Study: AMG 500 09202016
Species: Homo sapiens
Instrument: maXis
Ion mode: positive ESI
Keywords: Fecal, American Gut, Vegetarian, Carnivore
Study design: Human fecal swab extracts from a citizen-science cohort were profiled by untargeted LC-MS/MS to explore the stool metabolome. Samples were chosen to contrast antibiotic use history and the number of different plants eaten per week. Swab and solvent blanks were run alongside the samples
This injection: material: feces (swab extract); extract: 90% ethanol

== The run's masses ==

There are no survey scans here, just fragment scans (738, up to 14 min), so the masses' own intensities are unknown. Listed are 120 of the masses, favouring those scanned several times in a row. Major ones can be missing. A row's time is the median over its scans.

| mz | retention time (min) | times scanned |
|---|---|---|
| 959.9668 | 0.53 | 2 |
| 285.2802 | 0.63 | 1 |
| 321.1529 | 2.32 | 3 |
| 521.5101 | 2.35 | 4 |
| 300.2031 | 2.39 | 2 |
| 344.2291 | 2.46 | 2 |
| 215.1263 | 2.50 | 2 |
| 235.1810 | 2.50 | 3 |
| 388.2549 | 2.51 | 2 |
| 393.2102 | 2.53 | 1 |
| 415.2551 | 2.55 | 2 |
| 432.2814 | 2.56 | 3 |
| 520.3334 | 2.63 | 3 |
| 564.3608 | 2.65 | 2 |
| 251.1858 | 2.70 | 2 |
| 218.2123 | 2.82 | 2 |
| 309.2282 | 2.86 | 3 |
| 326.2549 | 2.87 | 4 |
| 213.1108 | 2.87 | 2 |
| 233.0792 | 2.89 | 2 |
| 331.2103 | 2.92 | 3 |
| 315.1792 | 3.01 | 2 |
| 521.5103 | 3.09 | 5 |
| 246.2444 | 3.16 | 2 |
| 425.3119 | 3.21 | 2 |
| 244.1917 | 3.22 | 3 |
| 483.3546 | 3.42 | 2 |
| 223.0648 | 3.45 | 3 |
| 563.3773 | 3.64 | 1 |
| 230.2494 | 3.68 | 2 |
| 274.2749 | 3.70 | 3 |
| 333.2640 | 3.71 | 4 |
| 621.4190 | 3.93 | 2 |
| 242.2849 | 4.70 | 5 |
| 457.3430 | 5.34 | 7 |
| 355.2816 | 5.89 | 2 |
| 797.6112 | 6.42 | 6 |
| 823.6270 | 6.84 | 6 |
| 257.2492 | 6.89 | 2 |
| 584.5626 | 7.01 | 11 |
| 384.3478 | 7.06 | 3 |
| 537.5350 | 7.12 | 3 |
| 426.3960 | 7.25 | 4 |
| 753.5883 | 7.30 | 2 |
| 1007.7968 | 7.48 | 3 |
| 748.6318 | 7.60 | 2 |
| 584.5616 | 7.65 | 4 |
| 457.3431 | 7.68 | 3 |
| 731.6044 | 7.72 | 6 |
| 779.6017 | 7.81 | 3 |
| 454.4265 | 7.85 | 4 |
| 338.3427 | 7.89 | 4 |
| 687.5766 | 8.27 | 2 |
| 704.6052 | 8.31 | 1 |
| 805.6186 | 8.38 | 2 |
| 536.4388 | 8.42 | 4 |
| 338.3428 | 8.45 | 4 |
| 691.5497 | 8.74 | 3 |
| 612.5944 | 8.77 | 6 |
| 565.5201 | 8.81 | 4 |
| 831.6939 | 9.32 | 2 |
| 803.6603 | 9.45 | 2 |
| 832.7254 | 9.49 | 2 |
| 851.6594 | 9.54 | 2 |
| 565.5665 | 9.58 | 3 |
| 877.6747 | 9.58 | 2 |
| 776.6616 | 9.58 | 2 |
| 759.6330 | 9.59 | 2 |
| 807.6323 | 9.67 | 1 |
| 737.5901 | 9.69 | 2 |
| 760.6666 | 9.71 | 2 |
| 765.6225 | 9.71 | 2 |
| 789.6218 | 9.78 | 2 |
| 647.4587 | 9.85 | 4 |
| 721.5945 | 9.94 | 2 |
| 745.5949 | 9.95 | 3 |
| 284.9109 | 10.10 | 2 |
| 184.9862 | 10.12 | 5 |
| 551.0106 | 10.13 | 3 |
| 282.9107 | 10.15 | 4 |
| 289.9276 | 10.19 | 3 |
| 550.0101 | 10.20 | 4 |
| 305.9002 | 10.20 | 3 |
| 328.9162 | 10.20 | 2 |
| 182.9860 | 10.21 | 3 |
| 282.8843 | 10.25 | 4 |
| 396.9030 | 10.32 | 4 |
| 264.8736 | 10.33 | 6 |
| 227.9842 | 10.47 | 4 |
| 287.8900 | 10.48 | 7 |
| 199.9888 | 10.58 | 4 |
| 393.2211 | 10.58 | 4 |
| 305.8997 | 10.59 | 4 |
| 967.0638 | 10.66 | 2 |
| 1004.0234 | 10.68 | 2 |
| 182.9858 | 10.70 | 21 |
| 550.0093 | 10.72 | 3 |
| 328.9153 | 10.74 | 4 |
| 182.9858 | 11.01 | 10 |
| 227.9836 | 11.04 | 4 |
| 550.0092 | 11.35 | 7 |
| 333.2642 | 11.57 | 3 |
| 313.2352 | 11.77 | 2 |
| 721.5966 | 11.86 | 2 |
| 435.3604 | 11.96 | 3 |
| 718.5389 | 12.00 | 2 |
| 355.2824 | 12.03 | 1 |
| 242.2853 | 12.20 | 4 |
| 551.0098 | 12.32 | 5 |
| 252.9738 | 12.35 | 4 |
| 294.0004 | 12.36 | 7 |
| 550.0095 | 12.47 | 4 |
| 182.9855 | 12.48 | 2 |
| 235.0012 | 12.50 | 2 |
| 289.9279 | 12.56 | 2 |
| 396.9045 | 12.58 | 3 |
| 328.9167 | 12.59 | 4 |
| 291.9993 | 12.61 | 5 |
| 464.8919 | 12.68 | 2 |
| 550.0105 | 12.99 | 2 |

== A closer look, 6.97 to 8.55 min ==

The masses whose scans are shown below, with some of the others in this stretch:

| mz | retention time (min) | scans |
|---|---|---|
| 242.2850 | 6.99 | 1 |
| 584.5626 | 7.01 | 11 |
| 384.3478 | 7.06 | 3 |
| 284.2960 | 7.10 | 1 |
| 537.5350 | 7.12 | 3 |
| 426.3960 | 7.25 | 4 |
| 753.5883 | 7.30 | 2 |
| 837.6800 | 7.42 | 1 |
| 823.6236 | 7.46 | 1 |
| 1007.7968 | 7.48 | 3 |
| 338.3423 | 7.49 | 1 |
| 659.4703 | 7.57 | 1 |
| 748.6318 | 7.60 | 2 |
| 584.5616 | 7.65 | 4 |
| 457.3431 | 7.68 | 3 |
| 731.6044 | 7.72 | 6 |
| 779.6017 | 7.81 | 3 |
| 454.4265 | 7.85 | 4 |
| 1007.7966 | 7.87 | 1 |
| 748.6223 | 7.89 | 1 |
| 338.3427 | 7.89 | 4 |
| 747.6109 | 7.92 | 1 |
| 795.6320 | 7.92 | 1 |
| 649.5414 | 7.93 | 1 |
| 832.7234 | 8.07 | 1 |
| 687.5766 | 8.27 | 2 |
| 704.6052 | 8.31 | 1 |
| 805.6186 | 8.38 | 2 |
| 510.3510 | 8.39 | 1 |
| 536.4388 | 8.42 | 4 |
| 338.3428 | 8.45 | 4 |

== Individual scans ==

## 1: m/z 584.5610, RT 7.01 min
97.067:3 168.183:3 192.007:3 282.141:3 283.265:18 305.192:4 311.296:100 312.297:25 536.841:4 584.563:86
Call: Ion formula probably C36H74NO4+.
Peak assignments:
- 584.563 = precursor
- 311.296 = C20H39O2+
Candidates for C36H70O4 [M+NH4]+, with the chance of each:
- 3-hexadecanoyloxybutyl hexadecanoate, CCCCCCCCCCCCCCCC(=O)OCCC(C)OC(=O)CCCCCCCCCCCCCCC (7%)
- 2-hexadecanoyloxyethyl octadecanoate, CCCCCCCCCCCCCCCCCC(=O)OCCOC(=O)CCCCCCCCCCCCCCC (5%)
- ethyl 12-hexadecanoyloxyoctadecanoate, CCCCCCCCCCCCCCCC(=O)OC(CCCCCC)CCCCCCCCCCC(=O)OCC (4%)
- 1-tridecanoyloxydecyl tridecanoate, CCCCCCCCCCCCC(=O)OC(CCCCCCCCC)OC(=O)CCCCCCCCCCCC (3%)
- dipentadecan-7-yl hexanedioate, CCCCCCCCC(CCCCCC)OC(=O)CCCCC(=O)OC(CCCCCC)CCCCCCCC (3%)
- other (78%)

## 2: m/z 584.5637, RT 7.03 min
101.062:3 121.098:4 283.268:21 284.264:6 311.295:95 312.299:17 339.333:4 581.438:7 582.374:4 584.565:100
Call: Ion formula probably C36H74NO4+.
Peak assignments:
- 584.565 = precursor
- 311.295 = C20H39O2+

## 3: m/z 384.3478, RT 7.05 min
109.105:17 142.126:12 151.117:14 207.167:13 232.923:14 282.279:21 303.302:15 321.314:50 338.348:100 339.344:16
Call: Ion formula probably C23H46NO3+.

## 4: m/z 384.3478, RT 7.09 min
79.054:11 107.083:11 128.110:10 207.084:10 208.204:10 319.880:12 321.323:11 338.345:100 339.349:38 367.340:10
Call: Ion formula probably C23H46NO3+.

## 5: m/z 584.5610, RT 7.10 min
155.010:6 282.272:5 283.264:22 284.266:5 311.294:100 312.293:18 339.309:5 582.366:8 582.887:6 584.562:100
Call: Composition C36H74NO4+; not identified further. Class: Fatty Acyls.
Peak assignments:
- 584.562 = precursor
- 311.294 = C20H39O2+
- 283.264 = C18H35O2+

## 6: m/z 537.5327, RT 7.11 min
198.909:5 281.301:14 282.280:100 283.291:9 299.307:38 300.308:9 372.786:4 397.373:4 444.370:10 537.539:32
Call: Ion formula probably C34H69N2O2+.
Peak assignments:
- 537.539 = precursor
- 299.307 = C18H39N2O+
- 282.280 = C18H36NO+
Candidates for C34H68N2O2 [M+H]+, with the chance of each:
- N-[2-(hexadecanoylamino)ethyl]hexadecanamide, CCCCCCCCCCCCCCCC(=O)NCCNC(=O)CCCCCCCCCCCCCCC (38%)
- 2-hexyl-N-[2-(2-hexyldecanoylamino)ethyl]decanamide, CCCCCCCCC(CCCCCC)C(=O)NCCNC(=O)C(CCCCCC)CCCCCCCC (5%)
- other (57%)

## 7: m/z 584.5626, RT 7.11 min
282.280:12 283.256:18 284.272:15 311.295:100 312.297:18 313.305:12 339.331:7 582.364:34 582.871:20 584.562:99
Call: Ion formula probably C36H74NO4+. Class: Fatty Acyls.
Peak assignments:
- 584.562 = precursor
- 311.295 = C20H39O2+
- 282.280 = C18H36NO+

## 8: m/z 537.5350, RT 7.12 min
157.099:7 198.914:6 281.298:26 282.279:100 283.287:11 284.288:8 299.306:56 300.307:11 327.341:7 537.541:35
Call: Ion formula probably C34H69N2O2+. This spectrum alone may not be enough to confirm it.
Peak assignments:
- 299.306 = C18H39N2O+
- 282.279 = C18H36NO+
Candidates for C34H68N2O2 [M+H]+, with the chance of each:
- N-[2-(hexadecanoylamino)ethyl]hexadecanamide, CCCCCCCCCCCCCCCC(=O)NCCNC(=O)CCCCCCCCCCCCCCC (48%)
- other (52%)

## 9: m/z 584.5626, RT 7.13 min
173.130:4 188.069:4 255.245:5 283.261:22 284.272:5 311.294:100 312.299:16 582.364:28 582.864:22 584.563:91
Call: Ion formula probably C36H74NO4+. This scan alone may not settle the call.
Peak assignments:
- 584.563 = precursor
- 311.294 = C20H39O2+

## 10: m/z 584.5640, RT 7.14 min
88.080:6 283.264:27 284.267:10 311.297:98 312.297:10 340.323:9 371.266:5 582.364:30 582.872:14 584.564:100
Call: Ion formula probably C36H74NO4+. This scan alone may not settle the call.

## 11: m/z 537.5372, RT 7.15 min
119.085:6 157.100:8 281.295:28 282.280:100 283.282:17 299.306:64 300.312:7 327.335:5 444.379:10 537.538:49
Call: [M+H]+ of C34H68N2O2; a weak lead is N-[2-(hexadecanoylamino)ethyl]hexadecanamide, CCCCCCCCCCCCCCCC(=O)NCCNC(=O)CCCCCCCCCCCCCCC or something close to it. Class: Fatty Acyls.
Peak assignments:
- 537.538 = precursor
- 327.335 = C20H43N2O+
- 299.306 = C18H39N2O+
- 282.280 = C18H36NO+
- 281.295 = C18H37N2+
- 157.100 = C12H13+
- 119.085 = C9H11+

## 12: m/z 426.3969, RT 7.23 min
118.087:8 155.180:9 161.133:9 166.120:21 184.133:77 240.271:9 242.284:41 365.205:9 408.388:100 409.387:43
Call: Ion formula probably C26H52NO3+. This scan alone may not settle the call.

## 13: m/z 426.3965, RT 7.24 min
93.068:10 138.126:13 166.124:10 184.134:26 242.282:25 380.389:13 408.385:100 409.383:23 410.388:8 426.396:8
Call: Ion formula probably C26H52NO3+. This scan alone may not settle the call.
Peak assignments:
- 426.396 = precursor
- 408.385 = C26H50NO2+ loss of H2O
- 380.389 = C25H50NO+ loss of CH2O2
- 184.134 = C10H18NO2+
- 166.124 = C10H16NO+

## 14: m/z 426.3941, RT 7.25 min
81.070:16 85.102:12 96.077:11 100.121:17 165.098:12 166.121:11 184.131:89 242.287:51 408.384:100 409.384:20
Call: Ion formula probably C26H52NO3+. This scan alone may not settle the call. Much of the strong signal is not assigned to this ion.

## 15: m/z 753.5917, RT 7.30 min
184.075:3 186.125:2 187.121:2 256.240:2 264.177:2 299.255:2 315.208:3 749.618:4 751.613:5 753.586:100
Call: Ion formula probably C43H82N2O6P+.

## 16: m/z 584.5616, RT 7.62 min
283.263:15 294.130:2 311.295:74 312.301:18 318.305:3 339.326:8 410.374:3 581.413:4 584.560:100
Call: Ion formula probably C36H74NO4+.
Peak assignments:
- 584.560 = precursor
- 339.326 = C22H43O2+
- 311.295 = C20H39O2+
- 283.263 = C18H35O2+
Candidates for C36H70O4 [M+NH4]+, with the chance of each:
- 2-hexadecanoyloxypropyl heptadecanoate, CCCCCCCCCCCCCCCCC(=O)OCC(C)OC(=O)CCCCCCCCCCCCCCC (3%)
- ethyl 12-hexadecanoyloxyoctadecanoate, CCCCCCCCCCCCCCCC(=O)OC(CCCCCC)CCCCCCCCCCC(=O)OCC (3%)
- 3-hexadecanoyloxybutyl hexadecanoate, CCCCCCCCCCCCCCCC(=O)OCCC(C)OC(=O)CCCCCCCCCCCCCCC (3%)
- 2-hexadecanoyloxyethyl octadecanoate, CCCCCCCCCCCCCCCCCC(=O)OCCOC(=O)CCCCCCCCCCCCCCC (3%)
- other (88%)

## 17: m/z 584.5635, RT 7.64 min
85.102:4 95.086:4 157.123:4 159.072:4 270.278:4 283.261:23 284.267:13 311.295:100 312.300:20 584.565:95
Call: Ion formula probably C36H74NO4+.
Peak assignments:
- 584.565 = precursor
- 311.295 = C20H39O2+
- 283.261 = C18H35O2+
- 270.278 = C17H36NO+

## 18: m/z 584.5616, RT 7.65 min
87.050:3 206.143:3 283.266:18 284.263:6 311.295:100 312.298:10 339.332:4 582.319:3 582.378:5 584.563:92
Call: Ion formula probably C36H74NO4+. Class: Fatty Acyls.
Peak assignments:
- 584.563 = precursor
- 311.295 = C20H39O2+

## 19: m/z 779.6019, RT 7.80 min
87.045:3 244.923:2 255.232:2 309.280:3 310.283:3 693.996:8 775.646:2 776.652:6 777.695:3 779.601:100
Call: Unknown.

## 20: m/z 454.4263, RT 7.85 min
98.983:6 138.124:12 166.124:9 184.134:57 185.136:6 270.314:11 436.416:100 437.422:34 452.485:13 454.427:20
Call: [M+H]+ of C28H55NO3; a weak lead is 10-(octadecylamino)-10-oxodecanoic acid, CCCCCCCCCCCCCCCCCCNC(=O)CCCCCCCCC(=O)O or something close to it. Class: Fatty Acyls.
Peak assignments:
- 454.427 = precursor
- 436.416 = C28H54NO2+ loss of H2O
- 270.314 = C18H40N+
- 184.134 = C10H18NO2+

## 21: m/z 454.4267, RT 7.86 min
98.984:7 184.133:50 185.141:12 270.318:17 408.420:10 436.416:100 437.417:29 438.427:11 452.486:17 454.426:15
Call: [M+H]+ of C28H55NO3; a weak lead is 10-(octadecylamino)-10-oxodecanoic acid, CCCCCCCCCCCCCCCCCCNC(=O)CCCCCCCCC(=O)O or something close to it.
Peak assignments:
- 454.426 = precursor
- 436.416 = C28H54NO2+ loss of H2O
- 408.420 = C27H54NO+ loss of CH2O2
- 184.133 = C10H18NO2+

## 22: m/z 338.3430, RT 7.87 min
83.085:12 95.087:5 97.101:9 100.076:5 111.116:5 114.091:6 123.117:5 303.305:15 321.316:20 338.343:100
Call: Likely formula C22H43NO ([M+H]+, ion C22H44NO+). Class: Fatty Acyls.
Peak assignments:
- 338.343 = precursor
- 321.316 = C22H41O+ loss of NH3
- 303.305 = C22H39+ loss of H2O + NH3
- 123.117 = C9H15+
- 114.091 = C6H12NO+
- 111.116 = C8H15+
- 100.076 = C5H10NO+
- 97.101 = C7H13+
- 83.085 = C6H11+

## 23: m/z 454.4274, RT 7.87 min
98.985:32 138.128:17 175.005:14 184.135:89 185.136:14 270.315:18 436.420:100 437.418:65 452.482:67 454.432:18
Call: Composition C28H56NO3+; not identified further. This scan alone may not settle the call.

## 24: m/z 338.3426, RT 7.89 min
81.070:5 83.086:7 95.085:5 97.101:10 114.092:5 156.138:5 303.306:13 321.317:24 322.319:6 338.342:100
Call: Tentatively the lipid FA 22:1 amide (C22H43NO, [M+H]+).
Peak assignments:
- 338.342 = precursor
- 321.317 = C22H41O+ loss of NH3
- 303.306 = C22H39+ loss of H2O + NH3
- 156.138 = C9H18NO+
- 97.101 = C7H13+
- 95.085 = C7H11+
- 83.086 = C6H11+
- 81.070 = C6H9+

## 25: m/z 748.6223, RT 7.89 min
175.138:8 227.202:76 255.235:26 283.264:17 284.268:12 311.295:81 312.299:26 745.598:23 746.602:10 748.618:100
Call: Ion formula probably C42H87NO7P+.
Peak assignments:
- 748.618 = precursor
- 311.295 = C20H39O2+
- 283.264 = C18H35O2+
- 227.202 = C14H27O2+

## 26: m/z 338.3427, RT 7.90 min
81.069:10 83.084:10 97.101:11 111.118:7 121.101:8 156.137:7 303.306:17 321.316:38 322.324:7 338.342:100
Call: Likely formula C22H43NO ([M+H]+, ion C22H44NO+). Class: Fatty Acyls.
Peak assignments:
- 338.342 = precursor
- 321.316 = C22H41O+ loss of NH3
- 303.306 = C22H39+ loss of H2O + NH3
- 156.137 = C9H18NO+
- 121.101 = C9H13+
- 97.101 = C7H13+
- 83.084 = C6H11+
- 81.069 = C6H9+

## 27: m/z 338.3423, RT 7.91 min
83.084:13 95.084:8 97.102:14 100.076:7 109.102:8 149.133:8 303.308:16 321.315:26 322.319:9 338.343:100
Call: Likely formula C22H43NO ([M+H]+, ion C22H44NO+).
Peak assignments:
- 338.343 = precursor
- 321.315 = C22H41O+ loss of NH3
- 149.133 = C11H17+
- 109.102 = C8H13+
- 100.076 = C5H10NO+
- 97.102 = C7H13+
- 95.084 = C7H11+

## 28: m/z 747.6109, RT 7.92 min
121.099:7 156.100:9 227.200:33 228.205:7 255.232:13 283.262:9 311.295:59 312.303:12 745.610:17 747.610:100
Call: Not annotated.

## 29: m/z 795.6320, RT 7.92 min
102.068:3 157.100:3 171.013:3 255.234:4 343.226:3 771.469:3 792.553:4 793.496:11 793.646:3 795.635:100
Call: Unknown.

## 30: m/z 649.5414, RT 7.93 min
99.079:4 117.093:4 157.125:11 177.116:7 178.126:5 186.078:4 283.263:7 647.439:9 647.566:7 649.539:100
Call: Unknown.

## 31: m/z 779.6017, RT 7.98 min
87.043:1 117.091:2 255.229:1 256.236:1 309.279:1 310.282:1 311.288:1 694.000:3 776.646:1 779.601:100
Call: Unknown.

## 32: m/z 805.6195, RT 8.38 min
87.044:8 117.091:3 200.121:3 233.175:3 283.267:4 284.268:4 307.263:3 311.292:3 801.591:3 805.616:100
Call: Not annotated.

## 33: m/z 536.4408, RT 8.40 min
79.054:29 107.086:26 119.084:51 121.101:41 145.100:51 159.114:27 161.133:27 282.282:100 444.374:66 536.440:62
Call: Unknown.

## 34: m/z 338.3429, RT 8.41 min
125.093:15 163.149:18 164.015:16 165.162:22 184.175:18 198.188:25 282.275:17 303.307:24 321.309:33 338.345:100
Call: Mass differences fit H2O + NH3 to 303.307.

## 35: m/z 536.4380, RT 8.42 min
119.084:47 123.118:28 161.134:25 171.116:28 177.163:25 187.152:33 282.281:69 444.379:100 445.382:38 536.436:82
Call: No annotation.

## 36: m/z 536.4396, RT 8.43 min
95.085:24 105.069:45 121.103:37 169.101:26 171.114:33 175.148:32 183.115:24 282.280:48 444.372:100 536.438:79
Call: No annotation.

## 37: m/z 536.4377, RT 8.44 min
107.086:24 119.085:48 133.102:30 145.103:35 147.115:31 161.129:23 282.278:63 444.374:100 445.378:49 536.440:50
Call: Unassigned.

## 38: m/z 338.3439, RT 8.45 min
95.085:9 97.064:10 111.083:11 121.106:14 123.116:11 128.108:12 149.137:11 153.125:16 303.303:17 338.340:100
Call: Ion formula probably C22H44NO+. This scan alone may not settle the call.

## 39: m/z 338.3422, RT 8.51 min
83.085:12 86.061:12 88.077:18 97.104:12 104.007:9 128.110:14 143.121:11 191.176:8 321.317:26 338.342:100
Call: Likely formula C22H43NO ([M+H]+, ion C22H44NO+).

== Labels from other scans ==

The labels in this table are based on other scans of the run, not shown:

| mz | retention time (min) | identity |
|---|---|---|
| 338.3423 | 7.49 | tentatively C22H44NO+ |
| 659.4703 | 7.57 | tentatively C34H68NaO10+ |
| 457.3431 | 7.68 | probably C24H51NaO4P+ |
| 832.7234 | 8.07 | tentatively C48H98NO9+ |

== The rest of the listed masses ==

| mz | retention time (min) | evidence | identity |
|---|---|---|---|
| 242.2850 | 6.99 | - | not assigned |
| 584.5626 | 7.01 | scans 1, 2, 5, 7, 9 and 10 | tentatively C36H74NO4+ |
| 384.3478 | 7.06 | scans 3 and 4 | tentatively C23H46NO3+ |
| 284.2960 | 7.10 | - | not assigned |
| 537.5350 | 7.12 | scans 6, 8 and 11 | tentatively N-[2-(hexadecanoylamino)ethyl]hexadecanamide or an isomer, C34H68N2O2 [M+H]+, usually a lab contaminant |
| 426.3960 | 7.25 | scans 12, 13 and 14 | tentatively C26H52NO3+ |
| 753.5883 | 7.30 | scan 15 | tentatively C43H82N2O6P+ |
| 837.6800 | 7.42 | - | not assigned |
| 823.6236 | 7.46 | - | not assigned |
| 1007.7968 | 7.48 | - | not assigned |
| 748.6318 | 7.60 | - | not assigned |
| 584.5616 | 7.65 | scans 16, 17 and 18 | tentatively C36H74NO4+ |
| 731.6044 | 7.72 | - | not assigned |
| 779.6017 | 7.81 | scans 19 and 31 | not assigned |
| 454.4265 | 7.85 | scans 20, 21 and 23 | tentatively 10-(octadecylamino)-10-oxodecanoic acid or an isomer, C28H55NO3 [M+H]+, usually a lab contaminant |
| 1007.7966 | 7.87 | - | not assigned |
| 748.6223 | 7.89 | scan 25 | tentatively C42H87NO7P+ |
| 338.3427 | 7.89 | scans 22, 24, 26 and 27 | tentatively FA 22:1 amide, C22H43NO [M+H]+, usually a lab contaminant |
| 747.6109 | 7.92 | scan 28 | not assigned |
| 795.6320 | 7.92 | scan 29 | not assigned |
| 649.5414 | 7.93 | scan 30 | not assigned |
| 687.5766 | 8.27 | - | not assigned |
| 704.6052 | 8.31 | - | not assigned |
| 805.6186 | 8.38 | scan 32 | not assigned |
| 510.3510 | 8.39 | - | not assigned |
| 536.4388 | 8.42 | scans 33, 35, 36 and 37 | not assigned |
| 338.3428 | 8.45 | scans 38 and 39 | probably C22H43NO [M+H]+ |